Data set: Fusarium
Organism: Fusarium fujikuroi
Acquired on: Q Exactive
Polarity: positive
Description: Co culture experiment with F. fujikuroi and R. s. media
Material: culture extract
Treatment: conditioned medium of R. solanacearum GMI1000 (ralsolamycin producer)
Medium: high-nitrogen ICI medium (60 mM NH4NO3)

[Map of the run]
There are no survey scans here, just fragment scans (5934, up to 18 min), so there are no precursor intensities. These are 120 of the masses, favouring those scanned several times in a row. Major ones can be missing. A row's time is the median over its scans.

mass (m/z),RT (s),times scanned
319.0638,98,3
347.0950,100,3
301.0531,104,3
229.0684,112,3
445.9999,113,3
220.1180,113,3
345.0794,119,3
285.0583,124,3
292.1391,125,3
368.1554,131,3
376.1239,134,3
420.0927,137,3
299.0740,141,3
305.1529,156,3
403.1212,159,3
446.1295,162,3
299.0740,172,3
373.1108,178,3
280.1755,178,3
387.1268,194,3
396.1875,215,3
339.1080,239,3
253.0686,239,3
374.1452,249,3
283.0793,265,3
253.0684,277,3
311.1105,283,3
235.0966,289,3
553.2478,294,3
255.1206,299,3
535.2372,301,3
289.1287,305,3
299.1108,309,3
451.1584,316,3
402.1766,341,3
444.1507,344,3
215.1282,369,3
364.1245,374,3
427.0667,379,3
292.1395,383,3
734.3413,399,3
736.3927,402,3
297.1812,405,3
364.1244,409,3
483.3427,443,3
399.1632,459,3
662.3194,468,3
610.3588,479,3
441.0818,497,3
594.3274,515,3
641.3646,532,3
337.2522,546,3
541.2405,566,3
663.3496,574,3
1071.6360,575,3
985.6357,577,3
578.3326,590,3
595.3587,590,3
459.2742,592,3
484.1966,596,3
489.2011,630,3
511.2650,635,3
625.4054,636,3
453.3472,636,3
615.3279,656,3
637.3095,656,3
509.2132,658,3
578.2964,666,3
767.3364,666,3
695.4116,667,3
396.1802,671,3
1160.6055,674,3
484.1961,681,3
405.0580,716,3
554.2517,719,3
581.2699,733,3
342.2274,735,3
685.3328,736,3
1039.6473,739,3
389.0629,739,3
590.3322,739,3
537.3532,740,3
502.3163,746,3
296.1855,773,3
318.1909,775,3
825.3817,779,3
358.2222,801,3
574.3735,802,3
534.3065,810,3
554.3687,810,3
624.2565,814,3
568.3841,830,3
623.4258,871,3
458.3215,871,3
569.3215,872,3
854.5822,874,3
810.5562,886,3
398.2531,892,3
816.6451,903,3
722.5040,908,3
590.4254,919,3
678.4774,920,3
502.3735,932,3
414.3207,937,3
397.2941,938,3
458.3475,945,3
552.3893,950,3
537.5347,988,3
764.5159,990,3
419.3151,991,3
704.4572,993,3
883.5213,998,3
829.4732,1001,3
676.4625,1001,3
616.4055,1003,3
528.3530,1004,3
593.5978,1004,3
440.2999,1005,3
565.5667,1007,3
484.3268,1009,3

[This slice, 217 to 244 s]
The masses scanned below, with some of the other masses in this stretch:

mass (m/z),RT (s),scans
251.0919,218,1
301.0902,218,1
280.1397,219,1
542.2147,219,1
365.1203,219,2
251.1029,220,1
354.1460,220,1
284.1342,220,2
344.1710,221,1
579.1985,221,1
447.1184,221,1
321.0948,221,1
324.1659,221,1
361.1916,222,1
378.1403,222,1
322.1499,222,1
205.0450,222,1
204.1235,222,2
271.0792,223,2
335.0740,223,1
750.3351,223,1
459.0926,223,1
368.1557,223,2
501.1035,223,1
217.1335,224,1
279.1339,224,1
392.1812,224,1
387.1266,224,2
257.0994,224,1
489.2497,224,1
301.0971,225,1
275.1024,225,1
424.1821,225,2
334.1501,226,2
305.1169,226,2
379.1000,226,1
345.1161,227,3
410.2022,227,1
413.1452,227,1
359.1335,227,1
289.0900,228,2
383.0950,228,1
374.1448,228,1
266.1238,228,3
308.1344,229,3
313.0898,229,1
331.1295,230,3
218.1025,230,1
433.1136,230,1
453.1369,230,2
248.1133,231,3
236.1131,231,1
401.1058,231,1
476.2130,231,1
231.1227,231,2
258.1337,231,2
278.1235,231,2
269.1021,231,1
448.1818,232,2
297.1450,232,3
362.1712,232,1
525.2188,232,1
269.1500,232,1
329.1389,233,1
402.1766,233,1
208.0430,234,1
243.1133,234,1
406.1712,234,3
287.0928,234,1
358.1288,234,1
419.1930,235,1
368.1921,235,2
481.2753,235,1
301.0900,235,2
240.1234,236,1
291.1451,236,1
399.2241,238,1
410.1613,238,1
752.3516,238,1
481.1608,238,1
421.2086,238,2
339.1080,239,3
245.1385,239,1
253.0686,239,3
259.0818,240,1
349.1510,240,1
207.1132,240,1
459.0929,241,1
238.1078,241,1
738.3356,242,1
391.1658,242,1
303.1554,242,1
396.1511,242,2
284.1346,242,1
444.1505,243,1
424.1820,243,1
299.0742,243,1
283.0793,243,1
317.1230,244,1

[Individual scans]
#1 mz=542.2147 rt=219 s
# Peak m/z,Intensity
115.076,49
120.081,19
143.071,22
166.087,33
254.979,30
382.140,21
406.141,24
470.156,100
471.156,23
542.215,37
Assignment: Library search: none. Formula: undetermined. By mass alone: 120.081 C8H10N+, 115.076 C6H11O2+.

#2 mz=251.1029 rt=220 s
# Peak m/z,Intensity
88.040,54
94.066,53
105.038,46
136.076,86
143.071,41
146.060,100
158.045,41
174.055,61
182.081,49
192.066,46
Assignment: Ion C12H15N2O4+, likely [M+H]+ of C12H14N2O4; structure open. Confidence 0.98.
Fragment ions:
192.066 C10H10NO3+ loss of C2H5NO
182.081 C9H12NO3+ loss of C3H3NO
174.055 C10H8NO2+ loss of C2H7NO2
158.045 C6H8NO4+ loss of C6H7N
146.060 C9H8NO+ loss of C3H7NO3
136.076 C8H10NO+ loss of C4H5NO3
94.066 C6H8N+ loss of C6H7NO4
88.040 C3H6NO2+ loss of C9H9NO2

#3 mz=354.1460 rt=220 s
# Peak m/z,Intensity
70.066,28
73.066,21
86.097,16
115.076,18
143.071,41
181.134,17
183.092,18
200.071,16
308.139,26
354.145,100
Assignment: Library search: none. Formula: undetermined. By mass alone: 115.076 C6H11O2+, 86.097 C5H12N+.

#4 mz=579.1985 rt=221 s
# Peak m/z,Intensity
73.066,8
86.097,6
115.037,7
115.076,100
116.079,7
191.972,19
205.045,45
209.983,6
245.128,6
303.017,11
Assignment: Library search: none. Formula: undetermined. By mass alone: 115.076 C6H11O2+, 86.097 C5H12N+, 73.066 C4H9O+.

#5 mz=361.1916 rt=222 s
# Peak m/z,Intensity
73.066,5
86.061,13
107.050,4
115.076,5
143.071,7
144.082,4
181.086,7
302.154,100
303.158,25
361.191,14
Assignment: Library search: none. Formula candidates: C23H25N2O2+, score 0.11. By mass alone: 115.076 C6H11O2+, 86.061 C4H8NO+.

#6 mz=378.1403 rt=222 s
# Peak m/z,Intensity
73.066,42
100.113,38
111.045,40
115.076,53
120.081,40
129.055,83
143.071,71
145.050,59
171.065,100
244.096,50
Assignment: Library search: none. Formula: undetermined. By mass alone: 129.055 C6H9O3+, 120.081 C8H10N+, 115.076 C6H11O2+, 111.045 C6H7O2+, 100.113 C6H14N+.

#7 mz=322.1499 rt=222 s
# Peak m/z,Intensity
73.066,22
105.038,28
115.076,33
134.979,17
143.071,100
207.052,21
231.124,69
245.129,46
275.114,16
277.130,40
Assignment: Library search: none. Formula: undetermined. Losses from the precursor: CH3NO to 277.130. By mass alone: 115.076 C6H11O2+.

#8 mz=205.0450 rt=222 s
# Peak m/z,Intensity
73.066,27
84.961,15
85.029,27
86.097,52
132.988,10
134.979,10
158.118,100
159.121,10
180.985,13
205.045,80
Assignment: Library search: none. Formula: undetermined.

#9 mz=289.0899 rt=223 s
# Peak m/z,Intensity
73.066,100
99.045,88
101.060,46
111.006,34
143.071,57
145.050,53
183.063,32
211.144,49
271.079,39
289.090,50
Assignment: Possibly a dimer of the ion at 145.050. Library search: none. Formula: undetermined. By mass alone: 101.060 C5H9O2+, 99.045 C5H7O2+.

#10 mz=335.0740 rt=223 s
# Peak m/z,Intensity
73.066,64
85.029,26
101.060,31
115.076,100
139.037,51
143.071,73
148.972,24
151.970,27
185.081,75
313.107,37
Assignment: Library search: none. Formula: undetermined. By mass alone: 115.076 C6H11O2+, 101.060 C5H9O2+, 85.029 C4H5O2+.

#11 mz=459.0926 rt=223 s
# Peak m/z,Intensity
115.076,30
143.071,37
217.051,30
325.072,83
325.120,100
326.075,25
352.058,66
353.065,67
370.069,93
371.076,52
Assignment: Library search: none. Formula: undetermined. By mass alone: 115.076 C6H11O2+.

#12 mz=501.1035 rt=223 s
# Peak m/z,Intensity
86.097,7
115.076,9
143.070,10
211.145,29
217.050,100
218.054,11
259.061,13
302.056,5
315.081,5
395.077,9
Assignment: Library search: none. Formula: undetermined. By mass alone: 115.076 C6H11O2+, 86.097 C5H12N+.

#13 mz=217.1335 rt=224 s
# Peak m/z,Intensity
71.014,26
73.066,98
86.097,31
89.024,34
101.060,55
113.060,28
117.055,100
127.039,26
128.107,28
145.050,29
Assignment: Ion formula probably C13H17N2O+. This spectrum alone may not be enough to confirm it. Some main peaks are unassigned, so the spectrum may be mixed.

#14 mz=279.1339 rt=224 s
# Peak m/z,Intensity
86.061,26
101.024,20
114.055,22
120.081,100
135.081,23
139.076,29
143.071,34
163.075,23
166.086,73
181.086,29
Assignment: Ion formula probably C14H19N2O4+. This ion alone may not settle the call. Confidence 0.71.
Fragment ions:
181.086 C10H13O3+ loss of C4H6N2O
166.086 C9H12NO2+ loss of C5H7NO2
163.075 C10H11O2+ loss of C4H8N2O2
139.076 C8H11O2+ loss of C6H8N2O2
135.081 C9H11O+ loss of C5H8N2O3
120.081 C8H10N+ loss of C6H9NO4
114.055 C5H8NO2+ loss of C9H11NO2
101.024 C4H5O3+ loss of C10H14N2O
86.061 C4H8NO+ loss of C10H11NO3

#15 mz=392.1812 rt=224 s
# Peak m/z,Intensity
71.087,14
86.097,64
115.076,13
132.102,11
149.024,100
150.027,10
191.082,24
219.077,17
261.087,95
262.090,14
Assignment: Ion C19H26N3O6+, likely [M+H]+ of C19H25N3O6; structure open. Confidence 0.86.
Fragment ions:
261.087 C13H13N2O4+ loss of C6H13NO2
219.077 C11H11N2O3+ loss of C8H15NO3
191.082 C10H11N2O2+
149.024 C8H5O3+
132.102 C6H14NO2+
115.076 C6H11O2+
86.097 C5H12N+
71.087 C5H11+

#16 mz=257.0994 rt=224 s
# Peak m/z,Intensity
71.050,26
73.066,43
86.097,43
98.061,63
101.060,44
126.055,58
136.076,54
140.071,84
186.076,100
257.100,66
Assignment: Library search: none. Formula: undetermined. By mass alone: 140.071 C7H10NO2+, 136.076 C8H10NO+, 101.060 C5H9O2+.

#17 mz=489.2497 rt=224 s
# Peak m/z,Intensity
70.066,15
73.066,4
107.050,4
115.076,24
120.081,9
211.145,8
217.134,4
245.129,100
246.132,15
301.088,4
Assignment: Ion formula C28H33N4O4+; adduct and structure open. Confidence 0.99.
Fragment ions:
245.129 C14H17N2O2+
211.145 C11H19N2O2+
120.081 C8H10N+
115.076 C6H11O2+
107.050 C7H7O+
73.066 C4H9O+
70.066 C4H8N+

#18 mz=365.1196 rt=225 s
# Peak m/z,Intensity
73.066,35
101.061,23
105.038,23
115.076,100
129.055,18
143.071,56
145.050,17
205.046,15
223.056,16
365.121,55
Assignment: Ion C16H22NaO8+, likely [M+Na]+ of C16H22O8; structure open. Confidence 0.76.
Fragment ions:
365.121 precursor
145.050 C6H9O4+
129.055 C6H9O3+
115.076 C6H11O2+
101.061 C5H9O2+
73.066 C4H9O+

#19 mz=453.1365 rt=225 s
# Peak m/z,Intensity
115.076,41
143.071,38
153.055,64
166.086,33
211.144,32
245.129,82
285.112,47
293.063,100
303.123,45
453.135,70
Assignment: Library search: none. Formula: undetermined. By mass alone: 115.076 C6H11O2+.

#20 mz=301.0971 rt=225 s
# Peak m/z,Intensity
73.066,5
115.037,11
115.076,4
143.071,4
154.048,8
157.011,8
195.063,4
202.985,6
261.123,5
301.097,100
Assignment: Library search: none. Formula: undetermined. By mass alone: 115.076 C6H11O2+.

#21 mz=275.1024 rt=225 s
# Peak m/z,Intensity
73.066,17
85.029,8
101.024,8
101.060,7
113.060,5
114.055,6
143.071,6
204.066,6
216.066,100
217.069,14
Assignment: Ion formula probably C14H15N2O4+. This spectrum alone may not be enough to confirm it. Confidence 0.69.
Fragment ions:
216.066 C12H10NO3+ loss of C2H5NO
204.066 C11H10NO3+ loss of C3H5NO
114.055 C5H8NO2+ loss of C9H7NO2
113.060 C6H9O2+ loss of C8H6N2O2
101.060 C5H9O2+ loss of C9H6N2O2
101.024 C4H5O3+ loss of C10H10N2O
85.029 C4H5O2+ loss of C10H10N2O2
73.066 C4H9O+

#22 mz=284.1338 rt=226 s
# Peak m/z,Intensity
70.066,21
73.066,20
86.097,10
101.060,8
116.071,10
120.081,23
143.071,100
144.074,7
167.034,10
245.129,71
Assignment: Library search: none. Formula: undetermined. By mass alone: 120.081 C8H10N+, 116.071 C5H10NO2+, 101.060 C5H9O2+, 86.097 C5H12N+.

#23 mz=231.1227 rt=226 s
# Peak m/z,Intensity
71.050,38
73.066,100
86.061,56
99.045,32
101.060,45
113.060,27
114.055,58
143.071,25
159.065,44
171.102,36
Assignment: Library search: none. Formula: undetermined. Losses from the precursor: C2H4O2 to 171.102. By mass alone: 113.060 C6H9O2+, 101.060 C5H9O2+, 99.045 C5H7O2+, 86.061 C4H8NO+.

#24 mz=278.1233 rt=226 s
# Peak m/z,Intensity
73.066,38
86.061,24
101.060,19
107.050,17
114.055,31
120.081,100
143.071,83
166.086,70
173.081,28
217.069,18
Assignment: Ion formula probably C11H20NO7+. A better scan would help confirm this. Confidence 0.71.
Fragment ions:
173.081 C8H13O4+ loss of C3H7NO3
166.086 C9H12NO2+
107.050 C7H7O+
101.060 C5H9O2+ loss of C6H11NO5
73.066 C4H9O+

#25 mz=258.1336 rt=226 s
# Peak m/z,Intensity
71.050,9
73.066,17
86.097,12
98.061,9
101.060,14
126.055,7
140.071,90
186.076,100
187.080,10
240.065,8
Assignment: Ion formula probably C12H20NO5+. Confidence 0.67.
Fragment ions:
186.076 C8H12NO4+ loss of C4H8O
140.071 C7H10NO2+ loss of C5H10O3
126.055 C6H8NO2+ loss of C6H12O3
101.060 C5H9O2+ loss of C7H11NO3
98.061 C5H8NO+ loss of C7H12O4
86.097 C5H12N+ loss of C7H8O5
73.066 C4H9O+ loss of C8H11NO4
71.050 C4H7O+ loss of C8H13NO4

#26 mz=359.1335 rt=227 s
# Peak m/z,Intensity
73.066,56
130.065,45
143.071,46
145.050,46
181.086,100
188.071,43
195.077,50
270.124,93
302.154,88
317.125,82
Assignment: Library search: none. Formula: undetermined. Losses from the precursor: C2H2O to 317.125. By mass alone: 130.065 C9H8N+.

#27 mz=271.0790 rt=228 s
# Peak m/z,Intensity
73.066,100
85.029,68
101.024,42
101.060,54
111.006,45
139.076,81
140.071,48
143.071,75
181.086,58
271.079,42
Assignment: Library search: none. Formula: undetermined. By mass alone: 101.060 C5H9O2+, 101.024 C4H5O3+, 85.029 C4H5O2+.

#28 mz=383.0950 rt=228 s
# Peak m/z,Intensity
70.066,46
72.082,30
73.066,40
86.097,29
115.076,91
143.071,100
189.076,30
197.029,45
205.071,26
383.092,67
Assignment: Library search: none. Formula: undetermined. By mass alone: 115.076 C6H11O2+, 86.097 C5H12N+.

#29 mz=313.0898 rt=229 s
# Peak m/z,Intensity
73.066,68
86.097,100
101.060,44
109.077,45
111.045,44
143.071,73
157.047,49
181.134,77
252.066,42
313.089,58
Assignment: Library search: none. Formula: undetermined. By mass alone: 111.045 C6H7O2+, 109.077 C6H9N2+, 101.060 C5H9O2+, 86.097 C5H12N+.

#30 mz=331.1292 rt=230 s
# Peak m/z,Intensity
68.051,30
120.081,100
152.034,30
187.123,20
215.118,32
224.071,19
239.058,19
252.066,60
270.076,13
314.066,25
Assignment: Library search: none. Formula candidates: C17H19N2O5+, score 0.23. By mass alone: 120.081 C8H10N+.

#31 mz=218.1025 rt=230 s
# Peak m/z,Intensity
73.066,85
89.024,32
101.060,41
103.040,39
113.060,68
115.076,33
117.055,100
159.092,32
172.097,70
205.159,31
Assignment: Ion formula probably C9H16NO5+. This ion alone may not settle the call. Confidence 0.63.
Fragment ions:
172.097 C8H14NO3+ loss of CH2O2
117.055 C5H9O3+ loss of C4H7NO2
115.076 C6H11O2+ loss of C3H5NO3
113.060 C6H9O2+ loss of C3H7NO3
103.040 C4H7O3+ loss of C5H9NO2
101.060 C5H9O2+ loss of C4H7NO3
89.024 C3H5O3+ loss of C6H11NO2
73.066 C4H9O+ loss of C5H7NO4

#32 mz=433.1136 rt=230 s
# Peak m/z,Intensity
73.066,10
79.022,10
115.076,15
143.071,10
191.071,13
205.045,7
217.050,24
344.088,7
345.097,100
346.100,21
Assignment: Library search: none. Formula: undetermined. By mass alone: 115.076 C6H11O2+, 73.066 C4H9O+.

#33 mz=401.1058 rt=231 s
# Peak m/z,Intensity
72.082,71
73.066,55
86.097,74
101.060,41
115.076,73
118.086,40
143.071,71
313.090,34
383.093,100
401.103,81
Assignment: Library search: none. Formula: undetermined. By mass alone: 118.086 C5H12NO2+, 115.076 C6H11O2+, 101.060 C5H9O2+, 86.097 C5H12N+, 72.082 C4H10N+.

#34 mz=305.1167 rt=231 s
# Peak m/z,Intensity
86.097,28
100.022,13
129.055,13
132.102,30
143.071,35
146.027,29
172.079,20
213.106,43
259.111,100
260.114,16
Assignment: Ion C12H21N2O5S+, likely [M+H]+ of C12H20N2O5S; structure open. Confidence 0.98. Likely class: Carboxylic acids and derivatives.
Fragment ions:
259.111 C11H19N2O3S+ loss of CH2O2
213.106 C10H17N2OS+ loss of C2H4O4
172.079 C8H14NOS+ loss of C4H7NO4
146.027 C5H8NO2S+ loss of C7H13NO3
132.102 C6H14NO2+ loss of C6H7NO3S
129.055 C6H9O3+ loss of C6H12N2O2S
100.022 C4H6NS+
86.097 C5H12N+

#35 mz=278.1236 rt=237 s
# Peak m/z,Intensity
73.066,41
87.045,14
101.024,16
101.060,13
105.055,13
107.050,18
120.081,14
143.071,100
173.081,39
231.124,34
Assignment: Ion formula probably C11H20NO7+. A better scan would help confirm this. Confidence 0.65.
Fragment ions:
173.081 C8H13O4+ loss of C3H7NO3
107.050 C7H7O+
105.055 C4H9O3+ loss of C7H11NO4
101.060 C5H9O2+ loss of C6H11NO5
101.024 C4H5O3+ loss of C7H15NO4
87.045 C4H7O2+ loss of C7H13NO5
73.066 C4H9O+

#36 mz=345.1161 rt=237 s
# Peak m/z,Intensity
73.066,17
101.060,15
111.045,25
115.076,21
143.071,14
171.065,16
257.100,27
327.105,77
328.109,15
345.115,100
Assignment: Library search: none. Formula candidates: C13H22NaO9+, score 0.19. By mass alone: 115.076 C6H11O2+, 111.045 C6H7O2+, 101.060 C5H9O2+.

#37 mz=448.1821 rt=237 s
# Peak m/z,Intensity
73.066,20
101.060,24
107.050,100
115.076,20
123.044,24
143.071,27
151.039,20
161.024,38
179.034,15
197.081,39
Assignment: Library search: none. Formula: undetermined. By mass alone: 123.044 C7H7O2+, 115.076 C6H11O2+, 107.050 C7H7O+, 101.060 C5H9O2+.

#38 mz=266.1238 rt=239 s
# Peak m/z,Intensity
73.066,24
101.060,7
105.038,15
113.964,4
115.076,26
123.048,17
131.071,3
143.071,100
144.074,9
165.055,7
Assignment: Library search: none. Formula candidates: C10H20NO7+, score 0.18. By mass alone: 115.076 C6H11O2+, 101.060 C5H9O2+.

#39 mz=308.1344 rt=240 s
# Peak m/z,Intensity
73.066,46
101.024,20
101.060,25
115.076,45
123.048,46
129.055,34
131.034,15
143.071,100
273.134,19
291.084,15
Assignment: Ion formula probably C12H22NO8+. This spectrum alone may not be enough to confirm it. Confidence 0.75.
Fragment ions:
131.034 C5H7O4+ loss of C7H15NO4
129.055 C6H9O3+ loss of C6H13NO5
115.076 C6H11O2+ loss of C6H11NO6
101.060 C5H9O2+
101.024 C4H5O3+
73.066 C4H9O+

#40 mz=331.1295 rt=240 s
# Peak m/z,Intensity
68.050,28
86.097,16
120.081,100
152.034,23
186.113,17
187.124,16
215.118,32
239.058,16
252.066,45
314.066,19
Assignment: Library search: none. Formula candidates: C17H19N2O5+, score 0.14. By mass alone: 120.081 C8H10N+, 86.097 C5H12N+.

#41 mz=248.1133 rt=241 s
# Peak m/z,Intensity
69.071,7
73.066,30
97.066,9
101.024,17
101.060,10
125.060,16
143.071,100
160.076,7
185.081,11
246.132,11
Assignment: Ion formula probably C10H18NO6+. This ion alone may not settle the call. Confidence 0.72.
Fragment ions:
185.081 C9H13O4+ loss of CH5NO2
125.060 C7H9O2+ loss of C3H9NO4
101.060 C5H9O2+ loss of C5H9NO4
101.024 C4H5O3+ loss of C6H13NO3
97.066 C6H9O+ loss of C4H9NO5
73.066 C4H9O+ loss of C6H9NO5
69.071 C5H9+ loss of C5H9NO6

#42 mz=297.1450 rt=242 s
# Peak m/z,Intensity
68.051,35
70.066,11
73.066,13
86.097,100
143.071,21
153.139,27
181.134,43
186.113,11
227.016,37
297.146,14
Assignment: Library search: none. Formula: undetermined. By mass alone: 153.139 C9H17N2+, 86.097 C5H12N+.

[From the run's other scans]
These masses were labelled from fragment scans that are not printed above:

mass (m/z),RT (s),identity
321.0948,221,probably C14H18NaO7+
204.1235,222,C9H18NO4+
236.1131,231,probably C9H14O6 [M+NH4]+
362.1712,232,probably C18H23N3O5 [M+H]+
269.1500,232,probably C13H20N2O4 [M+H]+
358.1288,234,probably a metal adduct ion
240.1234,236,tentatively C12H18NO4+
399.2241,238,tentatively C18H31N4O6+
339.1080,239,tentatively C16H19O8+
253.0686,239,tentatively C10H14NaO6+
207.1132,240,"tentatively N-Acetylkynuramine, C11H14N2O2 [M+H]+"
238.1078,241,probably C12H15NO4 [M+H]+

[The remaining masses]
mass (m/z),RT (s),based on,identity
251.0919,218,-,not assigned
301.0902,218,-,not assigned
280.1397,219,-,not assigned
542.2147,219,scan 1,not assigned
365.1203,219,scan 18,probably C16H22O8 [M+Na]+
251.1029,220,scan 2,probably C12H14N2O4 [M+H]+
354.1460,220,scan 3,not assigned
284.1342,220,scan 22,not assigned
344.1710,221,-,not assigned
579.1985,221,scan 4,not assigned
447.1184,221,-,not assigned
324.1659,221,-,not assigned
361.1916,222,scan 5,not assigned
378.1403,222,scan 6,not assigned
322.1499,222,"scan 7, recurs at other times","not assigned (perhaps background, or a peak's tail)"
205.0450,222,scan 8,not assigned
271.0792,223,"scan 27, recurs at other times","not assigned (perhaps background, or a peak's tail)"
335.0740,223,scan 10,not assigned
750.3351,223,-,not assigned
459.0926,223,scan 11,not assigned
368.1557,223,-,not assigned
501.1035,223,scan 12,not assigned
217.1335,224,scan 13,tentatively C13H17N2O+ (the spectrum may be mixed)
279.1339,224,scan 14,tentatively C14H19N2O4+
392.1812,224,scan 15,probably C19H25N3O6 [M+H]+
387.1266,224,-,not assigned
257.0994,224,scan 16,not assigned
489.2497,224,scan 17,C28H33N4O4+
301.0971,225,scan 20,not assigned
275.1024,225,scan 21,tentatively C14H15N2O4+
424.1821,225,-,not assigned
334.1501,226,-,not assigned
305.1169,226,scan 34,probably C12H20N2O5S [M+H]+
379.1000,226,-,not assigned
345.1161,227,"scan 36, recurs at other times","not assigned (perhaps background, or a peak's tail)"
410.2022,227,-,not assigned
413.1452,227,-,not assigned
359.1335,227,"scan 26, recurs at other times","not assigned (perhaps background, or a peak's tail)"
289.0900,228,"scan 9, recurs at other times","not assigned (perhaps background, or a peak's tail)"
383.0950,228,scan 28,not assigned
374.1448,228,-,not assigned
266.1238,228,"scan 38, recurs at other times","not assigned (perhaps background, or a peak's tail)"
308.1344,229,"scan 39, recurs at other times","tentatively C12H22NO8+ (perhaps background, or a peak's tail)"
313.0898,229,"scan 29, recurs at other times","not assigned (perhaps background, or a peak's tail)"
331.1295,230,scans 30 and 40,not assigned
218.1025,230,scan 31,tentatively C9H16NO5+
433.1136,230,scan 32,not assigned
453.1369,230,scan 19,not assigned
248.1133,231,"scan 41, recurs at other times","tentatively C10H18NO6+ (perhaps background, or a peak's tail)"
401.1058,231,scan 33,not assigned
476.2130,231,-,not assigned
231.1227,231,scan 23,not assigned
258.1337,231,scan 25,tentatively C12H20NO5+
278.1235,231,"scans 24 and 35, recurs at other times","tentatively C11H20NO7+ (perhaps background, or a peak's tail)"
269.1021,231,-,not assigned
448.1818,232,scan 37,not assigned
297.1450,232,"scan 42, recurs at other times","not assigned (perhaps background, or a peak's tail)"
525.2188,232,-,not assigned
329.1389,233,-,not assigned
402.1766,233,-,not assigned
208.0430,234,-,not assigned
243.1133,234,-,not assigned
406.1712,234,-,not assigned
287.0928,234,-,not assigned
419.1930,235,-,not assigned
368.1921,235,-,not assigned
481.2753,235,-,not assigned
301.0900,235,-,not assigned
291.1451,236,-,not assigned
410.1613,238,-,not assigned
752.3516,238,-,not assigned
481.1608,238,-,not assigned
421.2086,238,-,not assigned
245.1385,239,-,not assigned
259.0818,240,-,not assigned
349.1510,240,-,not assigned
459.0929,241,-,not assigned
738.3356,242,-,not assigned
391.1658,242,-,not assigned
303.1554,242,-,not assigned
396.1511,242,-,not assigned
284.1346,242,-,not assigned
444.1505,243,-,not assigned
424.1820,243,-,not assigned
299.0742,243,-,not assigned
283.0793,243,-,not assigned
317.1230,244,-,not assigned